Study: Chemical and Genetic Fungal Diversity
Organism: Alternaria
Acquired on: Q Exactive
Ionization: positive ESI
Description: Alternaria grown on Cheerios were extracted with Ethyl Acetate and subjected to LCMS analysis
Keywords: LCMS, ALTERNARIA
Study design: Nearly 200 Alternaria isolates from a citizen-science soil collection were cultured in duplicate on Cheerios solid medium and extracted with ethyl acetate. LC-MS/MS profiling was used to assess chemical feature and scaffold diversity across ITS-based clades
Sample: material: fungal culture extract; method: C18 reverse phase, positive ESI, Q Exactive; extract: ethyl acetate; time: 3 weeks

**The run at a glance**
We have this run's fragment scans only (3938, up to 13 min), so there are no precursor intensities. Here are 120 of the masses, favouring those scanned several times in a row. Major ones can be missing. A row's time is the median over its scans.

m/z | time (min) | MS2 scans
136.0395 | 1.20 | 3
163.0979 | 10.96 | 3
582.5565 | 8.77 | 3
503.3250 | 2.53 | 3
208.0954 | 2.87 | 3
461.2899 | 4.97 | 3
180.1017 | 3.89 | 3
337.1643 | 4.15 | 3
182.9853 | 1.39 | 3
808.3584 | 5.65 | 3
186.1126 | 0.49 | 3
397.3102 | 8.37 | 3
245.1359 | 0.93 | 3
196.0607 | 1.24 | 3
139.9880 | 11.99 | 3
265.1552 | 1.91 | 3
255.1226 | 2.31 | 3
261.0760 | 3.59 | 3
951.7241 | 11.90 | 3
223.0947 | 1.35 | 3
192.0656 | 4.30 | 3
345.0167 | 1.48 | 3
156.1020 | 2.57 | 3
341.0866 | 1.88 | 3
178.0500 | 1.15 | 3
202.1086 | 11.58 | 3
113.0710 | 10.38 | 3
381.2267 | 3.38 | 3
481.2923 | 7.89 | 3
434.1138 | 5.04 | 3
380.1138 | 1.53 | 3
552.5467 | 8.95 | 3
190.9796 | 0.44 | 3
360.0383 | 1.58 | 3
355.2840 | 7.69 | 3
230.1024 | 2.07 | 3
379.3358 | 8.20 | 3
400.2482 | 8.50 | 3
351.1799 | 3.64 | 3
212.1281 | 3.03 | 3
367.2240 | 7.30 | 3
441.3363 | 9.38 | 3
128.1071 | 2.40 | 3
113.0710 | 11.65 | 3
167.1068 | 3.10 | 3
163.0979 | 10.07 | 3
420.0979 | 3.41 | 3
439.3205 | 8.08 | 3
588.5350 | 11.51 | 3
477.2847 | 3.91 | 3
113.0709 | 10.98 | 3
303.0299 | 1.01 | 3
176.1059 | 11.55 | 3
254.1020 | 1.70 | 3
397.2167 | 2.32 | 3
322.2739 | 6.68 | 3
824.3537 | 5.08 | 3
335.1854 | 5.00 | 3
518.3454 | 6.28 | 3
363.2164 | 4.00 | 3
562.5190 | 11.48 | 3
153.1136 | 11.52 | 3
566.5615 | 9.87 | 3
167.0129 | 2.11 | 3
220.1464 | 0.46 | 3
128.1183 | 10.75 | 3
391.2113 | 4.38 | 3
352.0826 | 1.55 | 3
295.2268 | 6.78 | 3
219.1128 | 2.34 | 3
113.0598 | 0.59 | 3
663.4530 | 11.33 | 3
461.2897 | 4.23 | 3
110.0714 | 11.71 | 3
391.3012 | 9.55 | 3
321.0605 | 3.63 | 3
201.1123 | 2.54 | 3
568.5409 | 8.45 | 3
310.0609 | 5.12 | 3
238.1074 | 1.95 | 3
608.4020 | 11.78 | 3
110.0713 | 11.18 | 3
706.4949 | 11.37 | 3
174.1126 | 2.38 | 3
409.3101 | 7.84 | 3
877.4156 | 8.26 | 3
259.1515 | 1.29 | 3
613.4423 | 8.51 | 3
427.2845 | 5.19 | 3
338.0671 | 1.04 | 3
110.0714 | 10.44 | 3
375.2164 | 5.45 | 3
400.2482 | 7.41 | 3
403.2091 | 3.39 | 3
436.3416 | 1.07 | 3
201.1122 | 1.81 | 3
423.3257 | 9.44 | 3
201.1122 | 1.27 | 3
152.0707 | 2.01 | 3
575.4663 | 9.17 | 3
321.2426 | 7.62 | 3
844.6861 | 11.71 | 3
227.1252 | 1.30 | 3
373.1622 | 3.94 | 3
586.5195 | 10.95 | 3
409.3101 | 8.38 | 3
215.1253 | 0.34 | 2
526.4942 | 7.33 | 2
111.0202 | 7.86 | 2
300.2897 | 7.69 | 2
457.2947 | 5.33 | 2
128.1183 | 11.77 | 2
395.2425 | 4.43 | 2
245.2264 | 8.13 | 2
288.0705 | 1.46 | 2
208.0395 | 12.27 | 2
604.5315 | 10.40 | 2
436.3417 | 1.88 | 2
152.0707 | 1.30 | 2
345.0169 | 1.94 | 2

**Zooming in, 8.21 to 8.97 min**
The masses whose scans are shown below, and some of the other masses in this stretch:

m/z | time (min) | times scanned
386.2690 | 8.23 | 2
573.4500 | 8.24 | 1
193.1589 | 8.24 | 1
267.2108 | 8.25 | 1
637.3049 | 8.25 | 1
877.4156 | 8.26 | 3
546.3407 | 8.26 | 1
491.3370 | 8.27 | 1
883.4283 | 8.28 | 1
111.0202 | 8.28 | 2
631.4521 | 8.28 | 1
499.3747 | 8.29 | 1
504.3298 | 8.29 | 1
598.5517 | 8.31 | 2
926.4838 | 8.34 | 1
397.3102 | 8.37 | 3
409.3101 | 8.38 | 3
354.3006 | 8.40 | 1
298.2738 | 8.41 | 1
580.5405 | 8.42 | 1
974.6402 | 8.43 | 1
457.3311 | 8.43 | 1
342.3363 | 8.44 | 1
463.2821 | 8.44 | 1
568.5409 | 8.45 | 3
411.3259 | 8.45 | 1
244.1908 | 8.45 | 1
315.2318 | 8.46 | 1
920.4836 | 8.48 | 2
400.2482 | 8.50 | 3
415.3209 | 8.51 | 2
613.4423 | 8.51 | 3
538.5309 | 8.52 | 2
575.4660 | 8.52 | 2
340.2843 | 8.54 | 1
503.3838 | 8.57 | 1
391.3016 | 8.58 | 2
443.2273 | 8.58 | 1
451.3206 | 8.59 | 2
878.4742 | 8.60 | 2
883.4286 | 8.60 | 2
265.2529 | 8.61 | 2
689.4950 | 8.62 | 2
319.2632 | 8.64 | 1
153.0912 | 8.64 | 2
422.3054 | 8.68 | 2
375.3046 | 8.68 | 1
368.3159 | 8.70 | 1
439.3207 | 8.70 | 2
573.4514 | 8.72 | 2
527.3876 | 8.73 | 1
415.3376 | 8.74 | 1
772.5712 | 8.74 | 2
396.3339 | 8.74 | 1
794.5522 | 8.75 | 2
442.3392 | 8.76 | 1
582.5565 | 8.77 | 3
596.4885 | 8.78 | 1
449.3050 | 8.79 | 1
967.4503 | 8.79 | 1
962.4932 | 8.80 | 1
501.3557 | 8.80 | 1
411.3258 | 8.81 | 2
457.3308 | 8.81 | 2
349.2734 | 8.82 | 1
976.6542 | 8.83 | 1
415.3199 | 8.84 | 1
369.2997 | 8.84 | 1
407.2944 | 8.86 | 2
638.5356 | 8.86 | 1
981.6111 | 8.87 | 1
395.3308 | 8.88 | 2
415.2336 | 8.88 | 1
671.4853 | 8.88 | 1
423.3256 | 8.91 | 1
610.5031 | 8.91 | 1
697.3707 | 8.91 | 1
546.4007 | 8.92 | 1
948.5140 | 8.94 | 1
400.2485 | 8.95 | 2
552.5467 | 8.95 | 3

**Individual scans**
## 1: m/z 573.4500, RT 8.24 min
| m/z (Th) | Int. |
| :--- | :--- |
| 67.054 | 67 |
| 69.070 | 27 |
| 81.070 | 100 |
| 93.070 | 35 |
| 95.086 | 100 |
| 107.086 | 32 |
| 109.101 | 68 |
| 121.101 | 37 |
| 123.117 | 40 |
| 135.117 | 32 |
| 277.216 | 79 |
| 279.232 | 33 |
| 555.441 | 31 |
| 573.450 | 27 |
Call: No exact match. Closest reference: 4,5,9,9,13,20,20-heptamethyl-24-oxahexacyclo[17.3.2.0<1,18>.0<4,17>.0<5,14>.0< 8,13>]tetracos-10-yl acetate, CC(=O)OC1CCC2(C)C(CCC3(C)C2CCC2C4C5OCC4(CCC5(C)C)CCC23C)C1(C)C ([M+H]+ 485.3989), shifted by +88.0524 (+C4H8O2). Formula C36H60O5, [M+H]+. The scaffold is a hypothesis.
Annotated peaks:
  67.054 C5H7+
  69.070 C5H9+
  81.070 C6H9+
  93.070 C7H9+
  95.086 C7H11+
  107.086 C8H11+
  109.101 C8H13+
  123.117 C9H15+
  135.117 C10H15+
  277.216 C18H29O2+
  279.232 C18H31O2+
  573.450 precursor

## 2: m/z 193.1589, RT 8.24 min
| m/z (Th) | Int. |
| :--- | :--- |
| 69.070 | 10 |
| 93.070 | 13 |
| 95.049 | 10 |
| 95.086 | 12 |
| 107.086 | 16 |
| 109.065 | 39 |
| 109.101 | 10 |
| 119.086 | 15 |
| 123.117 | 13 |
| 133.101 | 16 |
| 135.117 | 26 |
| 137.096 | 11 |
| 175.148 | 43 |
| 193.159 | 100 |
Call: Composition C13H21O+; not identified further. Estimated probability 1.00.
Annotated peaks:
  69.070 C5H9+ loss of C8H12O
  93.070 C7H9+ loss of C6H12O
  95.049 C6H7O+ loss of C7H14
  95.086 C7H11+ loss of C6H10O
  107.086 C8H11+ loss of C5H10O
  109.065 C7H9O+ loss of C6H12
  109.101 C8H13+ loss of C5H8O
  119.086 C9H11+ loss of C4H10O
  123.117 C9H15+ loss of C4H6O
  133.101 C10H13+ loss of C3H8O
  135.117 C10H15+ loss of C3H6O
  137.096 C9H13O+ loss of C4H8
  175.148 C13H19+ loss of H2O
  193.159 precursor
Structure candidates for C13H20O [M+H]+, most likely first:
  Ionone, CC(=O)C=CC1C(C)=CCCC1(C)C, p=39%
  pseudoionone, CC(=O)C=CC=C(C)CCC=C(C)C, p=10%
  7-methyl-4-propan-2-yl-1,3,3a,4,5,7a-hexahydroinden-2-one, CC1=CCC(C(C)C)C2CC(=O)CC12, p=4%
  not listed, p=47%

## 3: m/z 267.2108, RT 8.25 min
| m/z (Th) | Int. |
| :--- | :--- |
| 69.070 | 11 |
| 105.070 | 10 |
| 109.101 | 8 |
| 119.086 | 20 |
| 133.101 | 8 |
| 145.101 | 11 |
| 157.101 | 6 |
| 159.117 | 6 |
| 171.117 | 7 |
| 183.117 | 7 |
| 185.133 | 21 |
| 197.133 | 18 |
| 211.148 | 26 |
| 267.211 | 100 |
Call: Composition C20H27+; not identified further. Estimated probability 1.00.
Annotated peaks:
  69.070 C5H9+ loss of C15H18
  105.070 C8H9+ loss of C12H18
  109.101 C8H13+ loss of C12H14
  119.086 C9H11+ loss of C11H16
  133.101 C10H13+ loss of C10H14
  145.101 C11H13+ loss of C9H14
  157.101 C12H13+ loss of C8H14
  159.117 C12H15+ loss of C8H12
  171.117 C13H15+ loss of C7H12
  183.117 C14H15+ loss of C6H12
  185.133 C14H17+ loss of C6H10
  197.133 C15H17+ loss of C5H10
  211.148 C16H19+ loss of C4H8
  267.211 precursor

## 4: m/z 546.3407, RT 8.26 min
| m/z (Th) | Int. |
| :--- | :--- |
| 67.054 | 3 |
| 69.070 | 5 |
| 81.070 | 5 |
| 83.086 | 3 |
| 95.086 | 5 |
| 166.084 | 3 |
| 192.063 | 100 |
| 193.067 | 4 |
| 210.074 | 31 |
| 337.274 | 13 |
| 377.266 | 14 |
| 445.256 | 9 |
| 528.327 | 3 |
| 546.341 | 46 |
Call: C29H49NNaO7+; most likely C29H49NO7 as [M+Na]+. No structure assigned. Estimated probability 0.95.
Annotated peaks:
  69.070 C5H9+
  81.070 C6H9+
  95.086 C7H11+
  192.063 C8H11NNaO3+
  210.074 C8H13NNaO4+
  337.274 C21H37O3+
  377.266 C21H38NaO4+ loss of C8H11NO3
  445.256 C24H38NaO6+ loss of C5H11NO
  546.341 precursor

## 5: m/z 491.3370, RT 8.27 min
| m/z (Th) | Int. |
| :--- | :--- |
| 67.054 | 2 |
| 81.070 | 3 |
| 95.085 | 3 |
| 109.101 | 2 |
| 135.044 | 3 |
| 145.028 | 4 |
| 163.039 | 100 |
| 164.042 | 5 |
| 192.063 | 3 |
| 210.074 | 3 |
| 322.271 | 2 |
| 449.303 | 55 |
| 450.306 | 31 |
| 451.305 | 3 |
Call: C29H47O6+; most likely C29H46O6 as [M+H]+. No structure assigned. Estimated probability 0.96.
Annotated peaks:
  163.039 C9H7O3+

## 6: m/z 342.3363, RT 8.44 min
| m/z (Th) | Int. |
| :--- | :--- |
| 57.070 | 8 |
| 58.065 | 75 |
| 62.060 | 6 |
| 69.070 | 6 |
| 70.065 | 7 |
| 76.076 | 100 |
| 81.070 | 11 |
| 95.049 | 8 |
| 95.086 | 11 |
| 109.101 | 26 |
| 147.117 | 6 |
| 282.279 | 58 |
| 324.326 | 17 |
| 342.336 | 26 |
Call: Ion C21H44NO2+; neutral C21H43NO2, RDBE 1; structure open.
Annotated peaks:
  57.070 C4H9+
  58.065 C3H8N+
  62.060 C2H8NO+
  69.070 C5H9+
  70.065 C4H8N+
  76.076 C3H10NO+
  81.070 C6H9+
  95.049 C6H7O+
  95.086 C7H11+
  109.101 C8H13+
  147.117 C11H15+
  282.279 C18H36NO+ loss of C3H8O
  324.326 C21H42NO+ loss of H2O
  342.336 precursor

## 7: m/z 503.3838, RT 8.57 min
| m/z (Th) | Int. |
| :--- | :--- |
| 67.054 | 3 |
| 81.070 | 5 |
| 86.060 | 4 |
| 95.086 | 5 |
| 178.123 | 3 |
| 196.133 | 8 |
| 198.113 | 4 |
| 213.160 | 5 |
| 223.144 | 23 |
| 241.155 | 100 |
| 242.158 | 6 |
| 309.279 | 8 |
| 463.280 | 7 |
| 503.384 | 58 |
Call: The ion is best explained as C30H51N2O4+.
Annotated peaks:
  81.070 C6H9+
  95.086 C7H11+
  196.133 C11H18NO2+
  198.113 C10H16NO3+
  213.160 C11H21N2O2+
  223.144 C12H19N2O2+
  241.155 C12H21N2O3+
  309.279 C20H37O2+ loss of C10H14N2O2
  503.384 precursor

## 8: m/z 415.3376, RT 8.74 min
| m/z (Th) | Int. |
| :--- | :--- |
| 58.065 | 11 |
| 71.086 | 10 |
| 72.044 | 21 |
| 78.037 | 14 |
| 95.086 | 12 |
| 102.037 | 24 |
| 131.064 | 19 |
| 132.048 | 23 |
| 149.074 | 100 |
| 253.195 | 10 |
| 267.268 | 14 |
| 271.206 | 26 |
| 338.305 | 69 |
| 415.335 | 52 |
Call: Ion formula probably C23H47N2O2S+. Estimated probability 0.68.
Annotated peaks:
  58.065 C3H8N+
  71.086 C5H11+
  72.044 C3H6NO+
  78.037 C2H8NS+
  95.086 C7H11+
  102.037 C4H8NS+
  131.064 C5H11N2S+
  132.048 C5H10NOS+
  149.074 C5H13N2OS+
  267.268 C18H35O+ loss of C5H12N2OS
  338.305 C21H40NO2+ loss of C2H7NS
  415.335 precursor
Structure candidates for C23H46N2O2S [M+H]+, most likely first:
  CCCCCCCCCCCCCCCCCC(=O)NCCC(=O)NCCS (in silico), p=13%
  not listed, p=87%

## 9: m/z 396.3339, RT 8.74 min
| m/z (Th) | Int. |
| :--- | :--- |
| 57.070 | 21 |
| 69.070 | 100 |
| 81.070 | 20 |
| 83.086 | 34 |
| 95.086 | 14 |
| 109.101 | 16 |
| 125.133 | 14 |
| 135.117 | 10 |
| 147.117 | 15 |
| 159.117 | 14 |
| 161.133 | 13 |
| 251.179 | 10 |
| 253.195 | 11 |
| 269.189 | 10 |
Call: Ion formula probably C28H43O+. The selected precursor is its M+1 isotope peak. Estimated probability 0.69.

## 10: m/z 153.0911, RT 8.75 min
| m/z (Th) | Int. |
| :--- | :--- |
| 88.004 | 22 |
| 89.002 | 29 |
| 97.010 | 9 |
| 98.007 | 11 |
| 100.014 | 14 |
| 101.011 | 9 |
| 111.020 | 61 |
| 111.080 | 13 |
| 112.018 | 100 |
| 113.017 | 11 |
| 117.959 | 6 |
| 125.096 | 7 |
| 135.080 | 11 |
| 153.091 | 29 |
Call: Composition C9H13O2+; not identified further. This scan alone may not settle the call. Much of the strong signal is not assigned to this ion.

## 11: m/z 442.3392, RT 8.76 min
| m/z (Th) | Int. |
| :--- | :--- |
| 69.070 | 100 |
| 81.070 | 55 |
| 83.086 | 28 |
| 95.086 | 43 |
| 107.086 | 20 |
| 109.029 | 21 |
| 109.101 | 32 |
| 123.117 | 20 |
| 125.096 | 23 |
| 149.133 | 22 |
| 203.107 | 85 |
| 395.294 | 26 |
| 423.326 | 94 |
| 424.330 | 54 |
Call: Ion formula probably C29H45O3+. The selected precursor is its M+1 isotope peak. Estimated probability 0.51.

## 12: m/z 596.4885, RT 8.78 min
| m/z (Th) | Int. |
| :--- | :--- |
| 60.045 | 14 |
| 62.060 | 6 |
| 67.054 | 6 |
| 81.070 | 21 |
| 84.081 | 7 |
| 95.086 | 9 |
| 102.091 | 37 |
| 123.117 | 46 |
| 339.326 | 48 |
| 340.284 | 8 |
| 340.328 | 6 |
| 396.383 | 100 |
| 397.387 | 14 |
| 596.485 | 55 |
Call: C35H66NO6+; most likely C35H65NO6 as [M+H]+. No structure assigned. Estimated probability 0.78. Class: Fatty Acyls.
Annotated peaks:
  60.045 C2H6NO+
  62.060 C2H8NO+
  67.054 C5H7+
  81.070 C6H9+
  84.081 C5H10N+
  95.086 C7H11+
  102.091 C5H12NO+
  123.117 C9H15+
  339.326 C22H43O2+
  340.284 C20H38NO3+
  396.383 C25H50NO2+
  596.485 precursor
Structure candidates for C35H65NO6 [M+H]+, most likely first:
  CCCCCCCCCCCCCCCCCCCC(=O)OCCN1C(C)(C)CC(OC(=O)CCC(=O)O)CC1(C)C (in silico), p=15%
  not listed, p=85%

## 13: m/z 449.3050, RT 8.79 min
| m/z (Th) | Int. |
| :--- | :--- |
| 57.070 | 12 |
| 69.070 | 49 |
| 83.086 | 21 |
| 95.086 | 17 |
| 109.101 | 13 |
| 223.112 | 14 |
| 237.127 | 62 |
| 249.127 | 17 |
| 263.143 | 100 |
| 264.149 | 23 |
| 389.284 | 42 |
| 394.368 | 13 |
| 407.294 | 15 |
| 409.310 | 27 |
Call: Ion formula probably C30H41O3+. Estimated probability 0.63.
Annotated peaks:
  57.070 C4H9+
  69.070 C5H9+
  83.086 C6H11+
  95.086 C7H11+
  109.101 C8H13+
  223.112 C16H15O+
  237.127 C17H17O+
  249.127 C18H17O+
  263.143 C19H19O+ loss of C11H22O2
  389.284 C28H37O+ loss of C2H4O2
  407.294 C28H39O2+ loss of C2H2O

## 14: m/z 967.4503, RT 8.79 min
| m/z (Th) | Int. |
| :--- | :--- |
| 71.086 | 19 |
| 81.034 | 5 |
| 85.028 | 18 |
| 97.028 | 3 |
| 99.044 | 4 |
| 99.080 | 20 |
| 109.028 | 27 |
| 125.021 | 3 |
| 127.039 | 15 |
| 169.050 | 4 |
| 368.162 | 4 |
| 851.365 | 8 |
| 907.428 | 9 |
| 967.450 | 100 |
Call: Ion formula probably C46H72NaO20+. Estimated probability 0.64.
Annotated peaks:
  71.086 C5H11+
  81.034 C5H5O+
  85.028 C4H5O2+
  97.028 C5H5O2+
  99.044 C5H7O2+
  99.080 C6H11O+
  109.028 C6H5O2+
  125.021 C4H6NaO3+
  127.039 C6H7O3+
  169.050 C8H9O4+
  368.162 C22H24O5+•
  851.365 C40H60NaO18+ loss of C6H12O2
  907.428 C44H68NaO18+ loss of C2H4O2
  967.450 precursor

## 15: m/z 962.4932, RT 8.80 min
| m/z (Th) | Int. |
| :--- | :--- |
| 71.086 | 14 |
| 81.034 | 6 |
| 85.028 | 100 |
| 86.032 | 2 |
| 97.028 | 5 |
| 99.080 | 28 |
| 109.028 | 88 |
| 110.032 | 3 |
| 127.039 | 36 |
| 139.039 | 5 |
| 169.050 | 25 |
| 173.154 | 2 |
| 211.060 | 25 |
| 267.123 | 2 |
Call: Ion formula probably C46H76NO20+. Estimated probability 0.58.
Annotated peaks:
  71.086 C5H11+
  81.034 C5H5O+
  85.028 C4H5O2+
  97.028 C5H5O2+
  99.080 C6H11O+
  109.028 C6H5O2+
  127.039 C6H7O3+
  139.039 C7H7O3+
  169.050 C8H9O4+
  211.060 C10H11O5+

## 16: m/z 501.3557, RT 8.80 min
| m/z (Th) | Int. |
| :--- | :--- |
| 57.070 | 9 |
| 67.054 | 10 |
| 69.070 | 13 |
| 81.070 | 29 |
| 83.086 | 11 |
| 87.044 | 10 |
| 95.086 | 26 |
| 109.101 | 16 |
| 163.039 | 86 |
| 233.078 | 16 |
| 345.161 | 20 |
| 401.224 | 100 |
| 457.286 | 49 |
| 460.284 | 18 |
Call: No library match. No confident formula. By mass alone: 109.101 C8H13+, 95.086 C7H11+, 87.044 C4H7O2+, 83.086 C6H11+, 81.070 C6H9+, 69.070 C5H9+, 67.054 C5H7+, 57.070 C4H9+.

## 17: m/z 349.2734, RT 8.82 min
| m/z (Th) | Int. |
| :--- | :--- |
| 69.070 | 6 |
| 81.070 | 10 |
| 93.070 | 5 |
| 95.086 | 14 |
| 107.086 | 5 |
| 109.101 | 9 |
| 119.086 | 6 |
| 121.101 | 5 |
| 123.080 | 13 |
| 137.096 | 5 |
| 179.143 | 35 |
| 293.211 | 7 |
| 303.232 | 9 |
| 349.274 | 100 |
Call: C22H37O3+; most likely C22H36O3 as [M+H]+. No structure assigned. Estimated probability 0.84.
Annotated peaks:
  69.070 C5H9+
  81.070 C6H9+
  93.070 C7H9+
  95.086 C7H11+
  107.086 C8H11+
  109.101 C8H13+
  119.086 C9H11+
  123.080 C8H11O+
  137.096 C9H13O+
  179.143 C12H19O+ loss of C10H18O2
  293.211 C18H29O3+ loss of C4H8
  303.232 C20H31O2+ loss of C2H6O
  349.274 precursor
Structure candidates for C22H36O3 [M+H]+, most likely first:
  12,15-Epoxy-13,14-dimethyleicosa-10,12,14-trienoic acid, CCCCCc1oc(C=CCCCCCCCCC(=O)O)c(C)c1C, p=54%
  not listed, p=46%

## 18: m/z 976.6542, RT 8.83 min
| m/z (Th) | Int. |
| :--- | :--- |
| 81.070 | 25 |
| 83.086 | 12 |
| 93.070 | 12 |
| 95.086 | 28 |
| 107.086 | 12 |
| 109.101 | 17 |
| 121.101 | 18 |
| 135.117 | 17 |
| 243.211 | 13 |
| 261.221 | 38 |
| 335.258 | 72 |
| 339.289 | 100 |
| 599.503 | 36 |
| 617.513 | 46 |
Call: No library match. No confident formula. By mass alone: 135.117 C10H15+, 109.101 C8H13+, 107.086 C8H11+, 95.086 C7H11+, 93.070 C7H9+, 83.086 C6H11+, 81.070 C6H9+.

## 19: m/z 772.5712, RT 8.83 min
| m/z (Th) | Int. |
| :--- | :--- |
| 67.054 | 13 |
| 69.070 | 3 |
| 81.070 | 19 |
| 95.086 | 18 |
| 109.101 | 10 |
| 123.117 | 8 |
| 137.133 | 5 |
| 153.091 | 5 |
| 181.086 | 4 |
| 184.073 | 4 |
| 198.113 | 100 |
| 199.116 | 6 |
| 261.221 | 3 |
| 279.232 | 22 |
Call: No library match. No confident formula. By mass alone: 123.117 C9H15+, 109.101 C8H13+, 95.086 C7H11+, 81.070 C6H9+, 67.054 C5H7+.

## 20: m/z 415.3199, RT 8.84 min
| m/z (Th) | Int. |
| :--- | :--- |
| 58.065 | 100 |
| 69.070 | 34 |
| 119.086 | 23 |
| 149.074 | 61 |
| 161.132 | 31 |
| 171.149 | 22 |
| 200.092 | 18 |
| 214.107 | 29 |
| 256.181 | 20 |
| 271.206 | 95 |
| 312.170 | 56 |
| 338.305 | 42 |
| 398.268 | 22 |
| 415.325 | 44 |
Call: C27H43O3+; most likely C27H42O3 as [M+H]+. No structure assigned. Much of the strong signal is not assigned to this ion.

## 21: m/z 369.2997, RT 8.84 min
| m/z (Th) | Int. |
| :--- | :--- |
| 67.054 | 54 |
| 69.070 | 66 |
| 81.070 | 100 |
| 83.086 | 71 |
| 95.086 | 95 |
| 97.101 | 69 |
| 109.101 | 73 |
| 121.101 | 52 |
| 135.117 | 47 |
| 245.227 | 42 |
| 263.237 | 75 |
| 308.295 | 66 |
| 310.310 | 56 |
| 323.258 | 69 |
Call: Ion formula probably C22H41O4+. Estimated probability 0.83.
Annotated peaks:
  67.054 C5H7+
  69.070 C5H9+
  81.070 C6H9+
  83.086 C6H11+
  95.086 C7H11+
  97.101 C7H13+
  109.101 C8H13+
  135.117 C10H15+
  263.237 C18H31O+ loss of C4H10O3
  323.258 C20H35O3+ loss of C2H6O

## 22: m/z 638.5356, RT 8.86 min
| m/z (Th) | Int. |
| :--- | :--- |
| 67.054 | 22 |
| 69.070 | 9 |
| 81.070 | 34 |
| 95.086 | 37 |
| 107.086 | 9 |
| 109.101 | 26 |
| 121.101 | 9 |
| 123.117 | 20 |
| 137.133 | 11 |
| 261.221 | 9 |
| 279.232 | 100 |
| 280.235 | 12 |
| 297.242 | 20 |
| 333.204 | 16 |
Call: Ion formula probably C38H72NO6+. This scan alone may not settle the call. Estimated probability 0.68.
Annotated peaks:
  67.054 C5H7+
  69.070 C5H9+
  81.070 C6H9+
  95.086 C7H11+
  107.086 C8H11+
  109.101 C8H13+
  123.117 C9H15+
  137.133 C10H17+
  261.221 C18H29O+
  279.232 C18H31O2+
  297.242 C18H33O3+

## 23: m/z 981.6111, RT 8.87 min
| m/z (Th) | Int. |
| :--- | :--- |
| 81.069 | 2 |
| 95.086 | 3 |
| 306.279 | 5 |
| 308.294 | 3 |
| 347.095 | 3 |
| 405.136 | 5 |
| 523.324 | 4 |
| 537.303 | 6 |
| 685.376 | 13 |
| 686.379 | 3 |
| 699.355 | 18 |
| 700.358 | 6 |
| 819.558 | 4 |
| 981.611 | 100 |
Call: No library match. No confident formula. Mass differences fit C6H10O5 to 819.558. By mass alone: 95.086 C7H11+.

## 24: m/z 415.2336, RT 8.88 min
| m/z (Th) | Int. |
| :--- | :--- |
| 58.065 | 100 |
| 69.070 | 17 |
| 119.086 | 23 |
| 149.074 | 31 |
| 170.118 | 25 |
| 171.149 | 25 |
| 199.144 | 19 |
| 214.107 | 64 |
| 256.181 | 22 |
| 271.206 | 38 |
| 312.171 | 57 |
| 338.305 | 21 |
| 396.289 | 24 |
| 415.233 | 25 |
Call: [M+H]+ of C22H30N4O4; a weak lead is Tentoxin, CC(C)CC1NC(=O)C(C)N(C)C(=O)CNC(=O)C(=Cc2ccccc2)N(C)C1=O or something close to it. Estimated probability 0.67. Class: Carboxylic acids and derivatives.
Annotated peaks:
  58.065 C3H8N+
  69.070 C5H9+
  119.086 C9H11+
  170.118 C9H16NO2+
  171.149 C9H19N2O+
  199.144 C10H19N2O2+
  214.107 C10H16NO4+
  256.181 C16H22N3+ loss of C6H9NO4
  271.206 C19H27O+ loss of C3H4N4O3
  312.171 C18H22N3O2+ loss of C4H9NO2
  415.233 precursor

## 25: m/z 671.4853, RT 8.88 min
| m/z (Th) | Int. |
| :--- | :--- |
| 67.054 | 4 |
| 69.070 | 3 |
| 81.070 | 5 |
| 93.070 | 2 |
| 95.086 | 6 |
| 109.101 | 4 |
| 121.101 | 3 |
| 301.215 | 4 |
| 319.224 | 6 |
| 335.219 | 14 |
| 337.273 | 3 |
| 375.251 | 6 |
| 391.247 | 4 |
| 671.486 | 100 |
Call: Ion formula probably C39H68NaO7+.
Annotated peaks:
  67.054 C5H7+
  69.070 C5H9+
  81.070 C6H9+
  93.070 C7H9+
  95.086 C7H11+
  109.101 C8H13+
  319.224 C18H32NaO3+
  335.219 C18H32NaO4+
  337.273 C21H37O3+
  375.251 C21H36NaO4+
  671.486 precursor

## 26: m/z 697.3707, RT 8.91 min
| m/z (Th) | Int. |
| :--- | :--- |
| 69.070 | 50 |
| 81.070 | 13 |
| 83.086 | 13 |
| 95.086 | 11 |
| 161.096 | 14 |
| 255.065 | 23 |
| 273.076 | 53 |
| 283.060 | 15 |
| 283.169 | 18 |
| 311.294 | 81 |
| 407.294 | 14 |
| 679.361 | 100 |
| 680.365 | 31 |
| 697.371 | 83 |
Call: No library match. Ranked ion formulas (unconfirmed): C41H54NaO8+, score 0.62; C38H53N2O10+, score 0.22. Top candidate: [M+Na]+ of C41H54O8. If C41H54NaO8+: peaks explained: 679.361 C41H52NaO7+, 407.294 C28H39O2+, 311.294 C20H39O2+, 283.169 C19H23O2+, 283.060 C16H11O5+, 273.076 C15H13O5+, 255.065 C15H11O4+, 161.096 C11H13O+, 95.086 C7H11+, 83.086 C6H11+, 81.070 C6H9+, 69.070 C5H9+. Mass differences fit H2O to 679.361.

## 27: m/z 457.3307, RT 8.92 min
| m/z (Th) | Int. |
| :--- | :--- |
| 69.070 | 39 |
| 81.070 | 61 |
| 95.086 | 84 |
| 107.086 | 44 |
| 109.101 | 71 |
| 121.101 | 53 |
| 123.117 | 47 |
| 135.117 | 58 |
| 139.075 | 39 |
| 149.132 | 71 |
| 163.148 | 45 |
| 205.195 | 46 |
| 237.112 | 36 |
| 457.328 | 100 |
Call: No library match. No confident formula. By mass alone: 163.148 C12H19+, 149.132 C11H17+, 135.117 C10H15+, 123.117 C9H15+, 109.101 C8H13+, 107.086 C8H11+, 95.086 C7H11+, 81.070 C6H9+, 69.070 C5H9+.

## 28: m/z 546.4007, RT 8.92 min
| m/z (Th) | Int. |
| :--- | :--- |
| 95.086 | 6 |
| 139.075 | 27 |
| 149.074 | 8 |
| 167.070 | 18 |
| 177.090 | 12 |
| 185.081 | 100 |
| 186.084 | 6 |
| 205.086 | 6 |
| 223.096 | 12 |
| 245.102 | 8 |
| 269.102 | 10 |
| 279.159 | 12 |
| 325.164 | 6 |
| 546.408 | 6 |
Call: Ion formula probably C29H57N2O5S+. The selected precursor is its M+1 isotope peak. Estimated probability 0.66.

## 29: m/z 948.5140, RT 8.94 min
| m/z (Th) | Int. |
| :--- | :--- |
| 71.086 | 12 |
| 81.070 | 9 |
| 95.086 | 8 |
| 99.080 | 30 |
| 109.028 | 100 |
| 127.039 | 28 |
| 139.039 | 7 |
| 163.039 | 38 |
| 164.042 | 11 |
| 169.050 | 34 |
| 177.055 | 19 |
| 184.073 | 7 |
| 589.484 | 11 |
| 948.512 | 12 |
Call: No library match. No confident formula. By mass alone: 169.050 C8H9O4+, 139.039 C7H7O3+, 127.039 C6H7O3+, 109.028 C6H5O2+, 99.080 C6H11O+, 95.086 C7H11+, 81.070 C6H9+, 71.086 C5H11+.

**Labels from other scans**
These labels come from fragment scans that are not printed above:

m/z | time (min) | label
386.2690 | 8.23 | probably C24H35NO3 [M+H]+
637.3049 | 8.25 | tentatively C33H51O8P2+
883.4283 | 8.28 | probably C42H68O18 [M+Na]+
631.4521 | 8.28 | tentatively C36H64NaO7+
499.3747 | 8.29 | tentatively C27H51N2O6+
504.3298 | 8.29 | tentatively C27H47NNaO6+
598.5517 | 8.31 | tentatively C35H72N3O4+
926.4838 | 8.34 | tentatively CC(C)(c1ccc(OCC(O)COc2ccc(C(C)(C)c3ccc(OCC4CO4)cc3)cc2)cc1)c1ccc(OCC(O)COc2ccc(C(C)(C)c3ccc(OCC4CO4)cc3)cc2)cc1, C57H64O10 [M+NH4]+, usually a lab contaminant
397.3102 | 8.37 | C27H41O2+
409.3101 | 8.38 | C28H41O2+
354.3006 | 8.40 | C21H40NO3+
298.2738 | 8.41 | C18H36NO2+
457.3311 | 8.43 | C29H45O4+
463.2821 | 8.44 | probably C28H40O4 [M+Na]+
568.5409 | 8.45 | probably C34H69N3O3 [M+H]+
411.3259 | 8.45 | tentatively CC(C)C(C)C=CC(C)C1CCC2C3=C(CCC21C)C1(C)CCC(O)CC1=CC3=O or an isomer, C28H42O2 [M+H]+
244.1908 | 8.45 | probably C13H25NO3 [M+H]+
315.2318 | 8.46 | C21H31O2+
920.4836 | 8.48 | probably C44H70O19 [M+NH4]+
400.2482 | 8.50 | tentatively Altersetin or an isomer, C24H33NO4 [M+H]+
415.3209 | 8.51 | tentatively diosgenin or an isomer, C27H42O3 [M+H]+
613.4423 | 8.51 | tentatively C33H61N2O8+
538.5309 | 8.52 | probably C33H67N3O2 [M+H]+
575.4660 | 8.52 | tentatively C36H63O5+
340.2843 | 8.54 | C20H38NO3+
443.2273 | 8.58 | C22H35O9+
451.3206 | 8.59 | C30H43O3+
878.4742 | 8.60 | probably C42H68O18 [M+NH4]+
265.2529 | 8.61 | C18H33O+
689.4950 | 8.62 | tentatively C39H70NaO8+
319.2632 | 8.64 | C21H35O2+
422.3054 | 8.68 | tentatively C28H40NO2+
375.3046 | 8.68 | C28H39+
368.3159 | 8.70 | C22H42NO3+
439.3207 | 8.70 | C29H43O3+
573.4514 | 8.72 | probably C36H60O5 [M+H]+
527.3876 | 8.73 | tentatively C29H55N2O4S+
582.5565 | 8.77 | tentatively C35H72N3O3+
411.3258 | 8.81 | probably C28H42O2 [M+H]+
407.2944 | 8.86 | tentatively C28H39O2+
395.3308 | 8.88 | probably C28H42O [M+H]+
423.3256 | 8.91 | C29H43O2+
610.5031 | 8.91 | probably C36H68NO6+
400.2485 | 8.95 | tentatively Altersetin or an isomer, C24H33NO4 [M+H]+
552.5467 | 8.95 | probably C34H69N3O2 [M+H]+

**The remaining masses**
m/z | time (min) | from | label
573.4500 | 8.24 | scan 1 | probably C36H60O5 [M+H]+
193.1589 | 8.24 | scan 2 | C13H21O+
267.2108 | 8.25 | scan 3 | C20H27+
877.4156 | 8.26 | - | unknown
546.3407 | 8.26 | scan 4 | probably C29H49NO7 [M+Na]+
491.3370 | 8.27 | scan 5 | probably C29H46O6 [M+H]+
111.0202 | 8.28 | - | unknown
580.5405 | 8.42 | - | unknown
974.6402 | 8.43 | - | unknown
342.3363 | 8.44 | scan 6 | C21H44NO2+
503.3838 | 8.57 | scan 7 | C30H51N2O4+
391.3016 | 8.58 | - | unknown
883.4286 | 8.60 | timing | probably [M+Na]+ of the molecule that gives 878.4742 (C42H68O18)
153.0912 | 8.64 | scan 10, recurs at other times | probably C9H13O2+ (the spectrum may be mixed) (perhaps background, or a peak's tail)
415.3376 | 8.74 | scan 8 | tentatively C23H47N2O2S+
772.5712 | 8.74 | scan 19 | unknown
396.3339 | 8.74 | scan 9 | perhaps an isotope peak of C28H43O+
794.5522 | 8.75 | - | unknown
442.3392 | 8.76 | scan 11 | perhaps an isotope peak of C29H45O3+
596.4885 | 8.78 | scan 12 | probably C35H65NO6 [M+H]+
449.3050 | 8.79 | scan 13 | tentatively C30H41O3+
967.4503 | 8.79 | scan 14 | tentatively C46H72NaO20+
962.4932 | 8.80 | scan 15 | tentatively C46H76NO20+
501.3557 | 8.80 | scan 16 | unknown
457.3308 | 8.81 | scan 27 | unknown
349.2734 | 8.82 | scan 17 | probably C22H36O3 [M+H]+
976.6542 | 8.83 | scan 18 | unknown
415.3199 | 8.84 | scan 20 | probably C27H42O3 [M+H]+ (the spectrum may be mixed)
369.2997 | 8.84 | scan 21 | tentatively C22H41O4+
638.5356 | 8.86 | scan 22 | tentatively C38H72NO6+
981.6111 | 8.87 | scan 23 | unknown
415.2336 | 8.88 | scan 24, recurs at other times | tentatively Tentoxin or an isomer, C22H30N4O4 [M+H]+ (perhaps background, or a peak's tail)
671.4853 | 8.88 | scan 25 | tentatively C39H68NaO7+
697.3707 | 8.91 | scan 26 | unknown
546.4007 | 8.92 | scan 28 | perhaps an isotope peak of C29H57N2O5S+
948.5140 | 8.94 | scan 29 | unknown

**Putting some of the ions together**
- At 8.60 min, 2 masses probably come from one molecule, C42H68O18: 878.4742 [M+NH4]+ and 883.4286 [M+Na]+.